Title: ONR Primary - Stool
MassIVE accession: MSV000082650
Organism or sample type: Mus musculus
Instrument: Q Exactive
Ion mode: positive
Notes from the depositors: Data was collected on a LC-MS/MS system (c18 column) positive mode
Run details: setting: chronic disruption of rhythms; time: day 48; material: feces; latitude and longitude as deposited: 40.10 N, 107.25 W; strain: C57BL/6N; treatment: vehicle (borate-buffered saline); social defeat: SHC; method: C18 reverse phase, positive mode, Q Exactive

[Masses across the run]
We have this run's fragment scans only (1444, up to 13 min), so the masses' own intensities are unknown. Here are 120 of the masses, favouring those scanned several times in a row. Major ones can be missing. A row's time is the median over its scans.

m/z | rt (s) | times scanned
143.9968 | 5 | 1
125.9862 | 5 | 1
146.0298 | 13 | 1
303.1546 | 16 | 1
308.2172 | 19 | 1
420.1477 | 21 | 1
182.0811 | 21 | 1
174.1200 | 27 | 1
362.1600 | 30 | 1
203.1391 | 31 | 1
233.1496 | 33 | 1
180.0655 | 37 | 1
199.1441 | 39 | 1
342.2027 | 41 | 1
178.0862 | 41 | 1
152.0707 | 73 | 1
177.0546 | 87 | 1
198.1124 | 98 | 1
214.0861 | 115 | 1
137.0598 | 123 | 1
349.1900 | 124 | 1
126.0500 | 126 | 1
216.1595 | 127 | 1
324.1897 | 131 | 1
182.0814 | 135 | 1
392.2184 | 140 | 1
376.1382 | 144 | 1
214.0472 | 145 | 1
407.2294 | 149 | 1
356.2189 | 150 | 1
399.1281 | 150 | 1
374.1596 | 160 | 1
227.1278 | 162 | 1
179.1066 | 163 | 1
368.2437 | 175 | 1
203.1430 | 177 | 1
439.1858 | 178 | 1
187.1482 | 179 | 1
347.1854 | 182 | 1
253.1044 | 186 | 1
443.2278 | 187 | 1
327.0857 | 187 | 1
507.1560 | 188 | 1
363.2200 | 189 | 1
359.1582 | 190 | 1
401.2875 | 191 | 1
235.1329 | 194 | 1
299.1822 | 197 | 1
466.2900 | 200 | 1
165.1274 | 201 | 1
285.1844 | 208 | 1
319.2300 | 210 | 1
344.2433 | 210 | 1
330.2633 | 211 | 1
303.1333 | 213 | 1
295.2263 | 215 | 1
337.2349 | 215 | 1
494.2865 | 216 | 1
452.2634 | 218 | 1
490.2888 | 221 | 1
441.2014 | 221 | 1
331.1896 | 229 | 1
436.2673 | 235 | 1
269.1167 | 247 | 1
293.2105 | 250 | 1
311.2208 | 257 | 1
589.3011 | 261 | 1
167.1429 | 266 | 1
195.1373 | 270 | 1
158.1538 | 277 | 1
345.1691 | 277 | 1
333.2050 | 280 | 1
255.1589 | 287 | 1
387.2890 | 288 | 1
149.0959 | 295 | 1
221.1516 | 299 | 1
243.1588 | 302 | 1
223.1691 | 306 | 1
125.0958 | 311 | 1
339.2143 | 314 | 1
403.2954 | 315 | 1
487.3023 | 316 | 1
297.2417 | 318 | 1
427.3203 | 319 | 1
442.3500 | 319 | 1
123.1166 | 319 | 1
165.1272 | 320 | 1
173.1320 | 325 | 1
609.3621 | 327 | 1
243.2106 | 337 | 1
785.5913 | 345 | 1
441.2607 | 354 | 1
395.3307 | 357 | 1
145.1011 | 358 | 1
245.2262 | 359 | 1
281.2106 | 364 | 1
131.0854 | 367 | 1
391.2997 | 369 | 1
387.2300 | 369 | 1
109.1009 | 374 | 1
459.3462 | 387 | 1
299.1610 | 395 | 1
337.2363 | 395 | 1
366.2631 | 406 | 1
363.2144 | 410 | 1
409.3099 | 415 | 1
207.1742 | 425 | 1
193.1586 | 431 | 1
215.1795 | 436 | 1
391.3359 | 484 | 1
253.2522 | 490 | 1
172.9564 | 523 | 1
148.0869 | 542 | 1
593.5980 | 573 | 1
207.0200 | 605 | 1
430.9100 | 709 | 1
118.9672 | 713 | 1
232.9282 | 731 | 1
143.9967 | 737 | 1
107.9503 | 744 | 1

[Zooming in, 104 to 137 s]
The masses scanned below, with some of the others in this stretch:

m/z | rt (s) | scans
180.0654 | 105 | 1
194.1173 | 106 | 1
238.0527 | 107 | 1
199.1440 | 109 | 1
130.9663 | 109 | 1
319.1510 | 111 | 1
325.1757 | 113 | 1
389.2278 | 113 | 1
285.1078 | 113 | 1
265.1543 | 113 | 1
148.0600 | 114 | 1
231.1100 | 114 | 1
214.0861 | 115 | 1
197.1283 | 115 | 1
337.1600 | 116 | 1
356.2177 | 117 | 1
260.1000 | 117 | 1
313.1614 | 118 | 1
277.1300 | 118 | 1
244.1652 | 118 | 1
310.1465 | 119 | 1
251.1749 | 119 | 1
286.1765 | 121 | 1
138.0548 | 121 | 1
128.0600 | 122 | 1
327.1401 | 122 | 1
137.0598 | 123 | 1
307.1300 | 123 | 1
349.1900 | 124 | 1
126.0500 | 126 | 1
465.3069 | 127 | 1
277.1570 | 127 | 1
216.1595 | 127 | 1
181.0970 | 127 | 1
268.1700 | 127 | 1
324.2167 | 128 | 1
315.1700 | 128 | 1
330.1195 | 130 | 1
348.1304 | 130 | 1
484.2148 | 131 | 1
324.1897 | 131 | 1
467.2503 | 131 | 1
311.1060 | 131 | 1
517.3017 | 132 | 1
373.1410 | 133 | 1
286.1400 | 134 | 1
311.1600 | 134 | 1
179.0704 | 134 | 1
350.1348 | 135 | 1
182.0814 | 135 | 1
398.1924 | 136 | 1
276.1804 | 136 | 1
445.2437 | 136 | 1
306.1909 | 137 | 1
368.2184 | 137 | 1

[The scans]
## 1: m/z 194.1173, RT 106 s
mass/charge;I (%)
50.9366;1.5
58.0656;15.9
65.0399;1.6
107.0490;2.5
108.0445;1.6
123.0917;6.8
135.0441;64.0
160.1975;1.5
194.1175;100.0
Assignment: Tentatively (4-carboxyphenyl)methyl-trimethylazanium, C[N+](C)(C)Cc1ccc(C(=O)O)cc1 (C11H16NO2, [M]+). (p = 0.57).
Peak formulas, by exact mass:
- 58.0656 = C3H8N+
- 135.0441 = C8H7O2+ loss of C3H9N
- 194.1175 = C11H16NO2+ precursor
Chance of each structure for C11H16NO2 [M]+:
- (4-carboxyphenyl)methyl-trimethylazanium, C[N+](C)(C)Cc1ccc(C(=O)O)cc1 (0.57)
- (3-carboxyphenyl)methyl-trimethylazanium, C[N+](C)(C)Cc1cccc(C(=O)O)c1 (0.06)
- other (0.37)

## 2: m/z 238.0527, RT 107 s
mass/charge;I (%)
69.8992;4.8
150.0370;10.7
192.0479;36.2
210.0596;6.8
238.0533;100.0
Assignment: Ion C11H12NO3S+, likely [M+H]+ of C11H11NO3S; structure open. (p = 0.78).
Peak formulas, by exact mass:
- 150.0370 = C8H8NS+ loss of C3H4O3
- 192.0479 = C10H10NOS+ loss of CH2O2
- 238.0533 = C11H12NO3S+ precursor
Chance of each structure for C11H11NO3S [M+H]+:
- 2-(7-methyl-3-oxo-4H-1,4-benzothiazin-2-yl)acetic acid, Cc1ccc2c(c1)SC(CC(=O)O)C(=O)N2 (0.15)
- 3-(1,3-benzothiazol-2-yl)-2-methoxypropanoic acid, COC(Cc1nc2ccccc2s1)C(=O)O (0.08)
- 2-(6-methyl-3-oxo-4H-1,4-benzothiazin-2-yl)acetic acid, Cc1ccc2c(c1)NC(=O)C(CC(=O)O)S2 (0.03)
- other (0.74)

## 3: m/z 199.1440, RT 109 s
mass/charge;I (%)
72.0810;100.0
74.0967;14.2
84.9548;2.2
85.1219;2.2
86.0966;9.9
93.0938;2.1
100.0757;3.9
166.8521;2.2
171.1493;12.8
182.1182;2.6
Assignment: Ion formula C10H19N2O2+; adduct and structure open. (p = 1.00).
Peak formulas, by exact mass:
- 72.0810 = C4H10N+
- 74.0967 = C4H12N+
- 86.0966 = C5H12N+
- 171.1493 = C9H19N2O+ loss of CO

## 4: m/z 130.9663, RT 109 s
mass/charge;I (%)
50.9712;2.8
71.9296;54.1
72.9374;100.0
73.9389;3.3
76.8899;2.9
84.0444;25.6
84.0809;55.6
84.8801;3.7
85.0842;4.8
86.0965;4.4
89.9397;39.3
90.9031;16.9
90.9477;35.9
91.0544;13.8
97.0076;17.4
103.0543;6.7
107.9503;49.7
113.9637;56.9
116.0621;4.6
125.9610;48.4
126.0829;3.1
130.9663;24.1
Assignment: Reads as inorganic or metal-containing ion. (p = 0.80)

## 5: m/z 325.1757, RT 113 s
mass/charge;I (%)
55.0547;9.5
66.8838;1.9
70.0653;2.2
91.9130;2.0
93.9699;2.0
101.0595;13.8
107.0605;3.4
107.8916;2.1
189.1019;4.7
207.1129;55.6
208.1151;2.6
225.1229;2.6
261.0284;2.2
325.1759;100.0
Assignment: Candidate ion formulas, none certain: C16H25N2O5+, score 0.79. Top candidate: [M+H]+ of C16H24N2O5. Assuming C16H25N2O5+: peaks explained: 225.1229 C11H17N2O3+, 207.1129 C11H15N2O2+, 189.1019 C11H13N2O+, 107.0605 C6H7N2+, 101.0595 C5H9O2+, 55.0547 C4H7+. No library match.

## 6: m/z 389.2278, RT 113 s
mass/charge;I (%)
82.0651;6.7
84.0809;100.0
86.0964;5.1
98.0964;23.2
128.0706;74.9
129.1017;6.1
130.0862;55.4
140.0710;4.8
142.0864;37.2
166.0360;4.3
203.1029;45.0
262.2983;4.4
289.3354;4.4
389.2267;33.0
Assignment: Ion C18H33N2O7+, likely [M+H]+ of C18H32N2O7; structure open. (p = 0.94). Likely class: Carboxylic acids and derivatives.
Peak formulas, by exact mass:
- 82.0651 = C5H8N+
- 84.0809 = C5H10N+
- 86.0964 = C5H12N+
- 98.0964 = C6H12N+
- 128.0706 = C6H10NO2+
- 129.1017 = C6H13N2O+
- 130.0862 = C6H12NO2+
- 140.0710 = C7H10NO2+
- 142.0864 = C7H12NO2+
- 203.1029 = C8H15N2O4+
- 389.2267 = C18H33N2O7+ precursor

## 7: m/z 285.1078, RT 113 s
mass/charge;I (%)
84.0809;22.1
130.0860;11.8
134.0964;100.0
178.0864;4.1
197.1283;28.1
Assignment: Level 4: C12H16N2O6 | [M+H]+.
Peak formulas, by exact mass:
- 84.0809 = C5H10N+
- 130.0860 = C6H12NO2+
- 134.0964 = C9H12N+
- 178.0864 = C10H12NO2+
- 197.1283 = C10H17N2O2+ loss of C2O4

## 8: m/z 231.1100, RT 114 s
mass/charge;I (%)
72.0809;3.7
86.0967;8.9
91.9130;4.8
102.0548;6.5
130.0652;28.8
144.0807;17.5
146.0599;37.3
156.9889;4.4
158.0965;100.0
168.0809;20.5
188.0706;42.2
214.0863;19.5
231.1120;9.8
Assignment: Fragments with one fitting formula: 102.0548 C4H8NO2+, 86.0967 C5H12N+. Candidate ion formulas, none certain: C11H16N2NaO2+, score 0.09. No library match.

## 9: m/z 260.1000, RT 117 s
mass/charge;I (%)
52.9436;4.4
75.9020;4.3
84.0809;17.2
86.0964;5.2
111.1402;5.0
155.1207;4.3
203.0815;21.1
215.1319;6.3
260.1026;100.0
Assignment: Fragments with one fitting formula: 86.0964 C5H12N+, 84.0809 C5H10N+. No formula scored well. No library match.

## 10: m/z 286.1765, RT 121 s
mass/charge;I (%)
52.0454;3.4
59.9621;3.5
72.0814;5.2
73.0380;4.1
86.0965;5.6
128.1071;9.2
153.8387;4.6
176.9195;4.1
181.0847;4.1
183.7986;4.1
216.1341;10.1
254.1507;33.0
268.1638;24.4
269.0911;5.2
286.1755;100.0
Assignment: Ion formula C13H24N3O4+; adduct and structure open. A better scan would help confirm this. (p = 0.93).
Peak formulas, by exact mass:
- 72.0814 = C4H10N+
- 86.0965 = C5H12N+
- 128.1071 = C7H14NO+
- 181.0847 = C8H11N3O2+•
- 216.1341 = C9H18N3O3+ loss of C4H6O
- 254.1507 = C12H20N3O3+ loss of CH4O
- 286.1755 = C13H24N3O4+ precursor

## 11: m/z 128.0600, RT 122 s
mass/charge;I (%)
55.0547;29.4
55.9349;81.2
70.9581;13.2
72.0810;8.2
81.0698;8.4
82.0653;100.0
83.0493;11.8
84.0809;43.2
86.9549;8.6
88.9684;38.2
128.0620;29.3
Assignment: Fragments with one fitting formula: 83.0493 C5H7O+, 82.0653 C5H8N+, 55.0547 C4H7+. No formula scored well. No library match.

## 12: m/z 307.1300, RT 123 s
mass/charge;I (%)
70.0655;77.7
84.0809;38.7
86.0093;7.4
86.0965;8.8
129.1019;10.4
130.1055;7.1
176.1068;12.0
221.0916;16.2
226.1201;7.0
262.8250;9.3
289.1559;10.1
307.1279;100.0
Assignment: Fragments with one fitting formula: 129.1019 C6H13N2O+, 86.0965 C5H12N+, 84.0809 C5H10N+, 70.0655 C4H8N+. No formula scored well. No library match.

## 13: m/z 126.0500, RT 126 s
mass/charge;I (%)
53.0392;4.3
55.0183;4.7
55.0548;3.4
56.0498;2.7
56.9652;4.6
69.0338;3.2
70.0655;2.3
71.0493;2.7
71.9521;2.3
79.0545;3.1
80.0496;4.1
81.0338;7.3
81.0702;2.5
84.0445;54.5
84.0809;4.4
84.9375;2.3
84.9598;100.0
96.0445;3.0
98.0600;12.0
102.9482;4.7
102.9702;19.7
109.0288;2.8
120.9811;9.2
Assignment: No formula scored well. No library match.

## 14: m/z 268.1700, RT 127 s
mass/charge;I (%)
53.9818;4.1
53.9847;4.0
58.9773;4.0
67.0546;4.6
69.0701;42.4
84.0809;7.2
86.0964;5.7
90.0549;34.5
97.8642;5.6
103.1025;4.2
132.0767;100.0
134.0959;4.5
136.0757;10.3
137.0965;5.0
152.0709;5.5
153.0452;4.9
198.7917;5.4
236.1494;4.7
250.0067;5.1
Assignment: Fragments with one fitting formula: 136.0757 C8H10NO+, 90.0549 C3H8NO2+, 86.0964 C5H12N+, 84.0809 C5H10N+, 69.0701 C5H9+. No formula scored well. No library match.

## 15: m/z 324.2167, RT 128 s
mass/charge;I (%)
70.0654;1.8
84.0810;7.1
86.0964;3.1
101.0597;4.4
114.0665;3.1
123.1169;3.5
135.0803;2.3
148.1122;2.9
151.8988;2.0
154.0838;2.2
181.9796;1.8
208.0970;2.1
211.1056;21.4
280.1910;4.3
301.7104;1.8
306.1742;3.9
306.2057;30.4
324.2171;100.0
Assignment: Ion formula C18H30NO4+; adduct and structure open. A better scan would help confirm this. (p = 0.91).
Peak formulas, by exact mass:
- 70.0654 = C4H8N+
- 84.0810 = C5H10N+
- 86.0964 = C5H12N+
- 101.0597 = C5H9O2+
- 123.1169 = C9H15+
- 135.0803 = C9H11O+
- 148.1122 = C10H14N+
- 208.0970 = C11H14NO3+
- 280.1910 = C16H26NO3+ loss of C2H4O
- 306.2057 = C18H28NO3+ loss of H2O
- 324.2171 = C18H30NO4+ precursor
Chance of each structure for C18H29NO4 [M+H]+:
- CCC(O)c1ccc(OCC(O)CN2CCCCC2)c(OC)c1 (0.14)
- other (0.86)

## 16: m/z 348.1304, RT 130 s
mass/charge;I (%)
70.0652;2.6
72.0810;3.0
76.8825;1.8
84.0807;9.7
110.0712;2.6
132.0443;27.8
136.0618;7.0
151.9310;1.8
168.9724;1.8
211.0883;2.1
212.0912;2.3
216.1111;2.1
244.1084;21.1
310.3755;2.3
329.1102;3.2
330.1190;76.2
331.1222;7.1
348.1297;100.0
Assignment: Candidate ion formulas, none certain: C15H18N5O5+, score 0.64. Top candidate: [M+H]+ of C15H17N5O5. Assuming C15H18N5O5+: fragments: 330.1190 C15H16N5O4+, 244.1084 C13H14N3O2+, 136.0618 C5H6N5+, 132.0443 C8H6NO+, 84.0807 C5H10N+. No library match.

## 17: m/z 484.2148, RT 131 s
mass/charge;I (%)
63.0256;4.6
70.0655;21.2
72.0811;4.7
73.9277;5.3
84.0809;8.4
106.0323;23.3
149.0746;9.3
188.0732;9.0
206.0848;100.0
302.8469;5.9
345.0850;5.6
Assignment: Candidate ion formulas, none certain: C27H34NO5S+, score 0.54. Top candidate: [M+H]+ of C27H33NO5S. Assuming C27H34NO5S+: assigned ions: 206.0848 C8H16NO3S+, 188.0732 C8H14NO2S+, 106.0323 C3H8NOS+, 84.0809 C5H10N+, 72.0811 C4H10N+, 70.0655 C4H8N+, 63.0256 C2H7S+. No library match.

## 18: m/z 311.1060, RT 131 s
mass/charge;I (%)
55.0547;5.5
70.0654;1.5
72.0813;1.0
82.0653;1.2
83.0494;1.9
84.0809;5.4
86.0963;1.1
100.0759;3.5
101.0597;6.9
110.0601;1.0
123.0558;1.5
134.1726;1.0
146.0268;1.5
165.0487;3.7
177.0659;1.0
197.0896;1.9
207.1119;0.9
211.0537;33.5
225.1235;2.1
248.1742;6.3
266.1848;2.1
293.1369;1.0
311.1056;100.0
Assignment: Precursor loses C6H10O4 to 165.0487. Fragments with one fitting formula: 101.0597 C5H9O2+, 100.0759 C5H10NO+, 84.0809 C5H10N+, 83.0494 C5H7O+, 55.0547 C4H7+. Candidate ion formulas, none certain: C14H19N2O4S+, score 0.38. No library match.

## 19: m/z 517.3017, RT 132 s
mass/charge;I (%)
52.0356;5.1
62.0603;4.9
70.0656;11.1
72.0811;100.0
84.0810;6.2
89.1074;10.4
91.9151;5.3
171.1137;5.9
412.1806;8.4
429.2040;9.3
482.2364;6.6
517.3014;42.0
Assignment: Tentatively osimertinib, C=CC(=O)Nc1cc(Nc2nccc(-c3cn(C)c4ccccc34)n2)c(OC)cc1N(C)CCN(C)C or a related isomer (C28H33N7O2, [M+NH4]+). (p = 0.68).
Peak formulas, by exact mass:
- 62.0603 = C2H8NO+
- 70.0656 = C4H8N+
- 72.0811 = C4H10N+
- 84.0810 = C5H10N+
- 89.1074 = C4H13N2+
- 171.1137 = C8H15N2O2+
- 429.2040 = C24H25N6O2+ loss of C4H12N2
- 517.3014 = C28H37N8O2+ precursor
Chance of each structure for C28H33N7O2 [M+NH4]+:
- osimertinib, C=CC(=O)Nc1cc(Nc2nccc(-c3cn(C)c4ccccc34)n2)c(OC)cc1N(C)CCN(C)C (0.10)
- other (0.90)

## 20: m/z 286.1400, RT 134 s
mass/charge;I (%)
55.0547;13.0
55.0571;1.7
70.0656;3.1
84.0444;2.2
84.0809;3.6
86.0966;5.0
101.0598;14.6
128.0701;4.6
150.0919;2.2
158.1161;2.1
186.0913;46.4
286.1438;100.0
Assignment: Fragments with one fitting formula: 101.0598 C5H9O2+, 86.0966 C5H12N+, 84.0809 C5H10N+, 70.0656 C4H8N+, 55.0547 C4H7+. No formula scored well. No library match.

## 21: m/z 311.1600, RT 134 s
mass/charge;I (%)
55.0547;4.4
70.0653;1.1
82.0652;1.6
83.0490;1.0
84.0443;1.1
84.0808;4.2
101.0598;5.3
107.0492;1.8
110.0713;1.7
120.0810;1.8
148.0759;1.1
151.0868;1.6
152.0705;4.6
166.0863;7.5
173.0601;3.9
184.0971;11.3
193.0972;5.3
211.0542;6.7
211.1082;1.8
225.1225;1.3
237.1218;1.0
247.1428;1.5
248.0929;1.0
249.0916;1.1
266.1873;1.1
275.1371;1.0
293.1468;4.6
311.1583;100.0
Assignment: Fragments with one fitting formula: 152.0705 C8H10NO2+, 151.0868 C8H11N2O+, 120.0810 C8H10N+, 110.0713 C5H8N3+, 107.0492 C7H7O+, 101.0598 C5H9O2+, 84.0808 C5H10N+, 84.0443 C4H6NO+, 83.0490 C5H7O+, 82.0652 C5H8N+, 70.0653 C4H8N+, 55.0547 C4H7+. No formula scored well. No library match.

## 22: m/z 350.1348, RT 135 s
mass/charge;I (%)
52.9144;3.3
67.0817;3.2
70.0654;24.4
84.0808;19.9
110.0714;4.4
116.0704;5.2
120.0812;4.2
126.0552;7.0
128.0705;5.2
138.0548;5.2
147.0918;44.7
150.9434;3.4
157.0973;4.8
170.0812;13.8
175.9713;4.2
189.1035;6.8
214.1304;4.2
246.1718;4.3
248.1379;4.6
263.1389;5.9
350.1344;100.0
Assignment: Fragments with one fitting formula: 170.0812 C8H12NO3+, 157.0973 C7H13N2O2+, 147.0918 C9H11N2+, 138.0548 C7H8NO2+, 128.0705 C6H10NO2+, 126.0552 C6H8NO2+, 120.0812 C8H10N+, 116.0704 C5H10NO2+, 110.0714 C5H8N3+, 84.0808 C5H10N+, 70.0654 C4H8N+. Candidate ion formulas, none certain: C16H20N3O6+, score 0.24. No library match.

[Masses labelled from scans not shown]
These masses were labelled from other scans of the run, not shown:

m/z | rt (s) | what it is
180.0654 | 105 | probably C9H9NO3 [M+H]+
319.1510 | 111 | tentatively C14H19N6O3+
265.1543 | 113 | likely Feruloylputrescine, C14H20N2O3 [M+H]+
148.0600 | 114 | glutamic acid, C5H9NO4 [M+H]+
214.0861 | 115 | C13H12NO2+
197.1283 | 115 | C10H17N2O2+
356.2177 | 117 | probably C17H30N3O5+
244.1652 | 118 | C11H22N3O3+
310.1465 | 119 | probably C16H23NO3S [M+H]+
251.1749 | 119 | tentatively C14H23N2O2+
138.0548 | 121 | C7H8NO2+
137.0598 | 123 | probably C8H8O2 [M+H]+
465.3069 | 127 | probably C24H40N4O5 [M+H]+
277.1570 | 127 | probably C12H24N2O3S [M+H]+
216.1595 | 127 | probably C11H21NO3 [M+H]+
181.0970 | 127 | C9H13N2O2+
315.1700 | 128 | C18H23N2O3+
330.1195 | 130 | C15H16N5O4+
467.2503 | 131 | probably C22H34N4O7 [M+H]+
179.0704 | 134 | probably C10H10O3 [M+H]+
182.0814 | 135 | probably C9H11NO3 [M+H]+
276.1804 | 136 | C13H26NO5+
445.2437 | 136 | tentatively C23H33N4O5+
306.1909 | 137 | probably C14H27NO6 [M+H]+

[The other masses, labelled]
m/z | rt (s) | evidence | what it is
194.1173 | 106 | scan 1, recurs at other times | tentatively (4-carboxyphenyl)methyl-trimethylazanium, C11H16NO2 [M]+, usually a lab contaminant (perhaps background, or a peak's tail)
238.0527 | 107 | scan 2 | probably C11H11NO3S [M+H]+
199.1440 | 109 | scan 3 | C10H19N2O2+
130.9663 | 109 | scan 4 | probably an inorganic or metal-containing ion
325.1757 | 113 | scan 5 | unassigned
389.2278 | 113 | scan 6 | probably C18H32N2O7 [M+H]+
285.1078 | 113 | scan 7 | probably C12H16N2O6 [M+H]+
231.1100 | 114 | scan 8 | unassigned
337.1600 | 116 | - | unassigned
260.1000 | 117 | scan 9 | unassigned
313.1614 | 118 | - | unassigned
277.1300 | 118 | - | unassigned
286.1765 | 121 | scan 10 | probably C13H24N3O4+
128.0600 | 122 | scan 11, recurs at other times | unassigned (perhaps background, or a peak's tail)
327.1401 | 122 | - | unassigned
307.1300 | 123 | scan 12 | unassigned
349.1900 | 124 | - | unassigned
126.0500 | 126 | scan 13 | unassigned
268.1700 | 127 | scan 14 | unassigned
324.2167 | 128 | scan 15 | probably C18H30NO4+
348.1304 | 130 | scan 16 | unassigned
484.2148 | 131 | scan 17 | unassigned
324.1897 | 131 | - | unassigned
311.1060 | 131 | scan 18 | unassigned
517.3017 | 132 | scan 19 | tentatively osimertinib or an isomer, C28H33N7O2 [M+NH4]+
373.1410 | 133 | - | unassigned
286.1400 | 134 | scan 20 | unassigned
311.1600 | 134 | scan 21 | unassigned
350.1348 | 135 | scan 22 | unassigned
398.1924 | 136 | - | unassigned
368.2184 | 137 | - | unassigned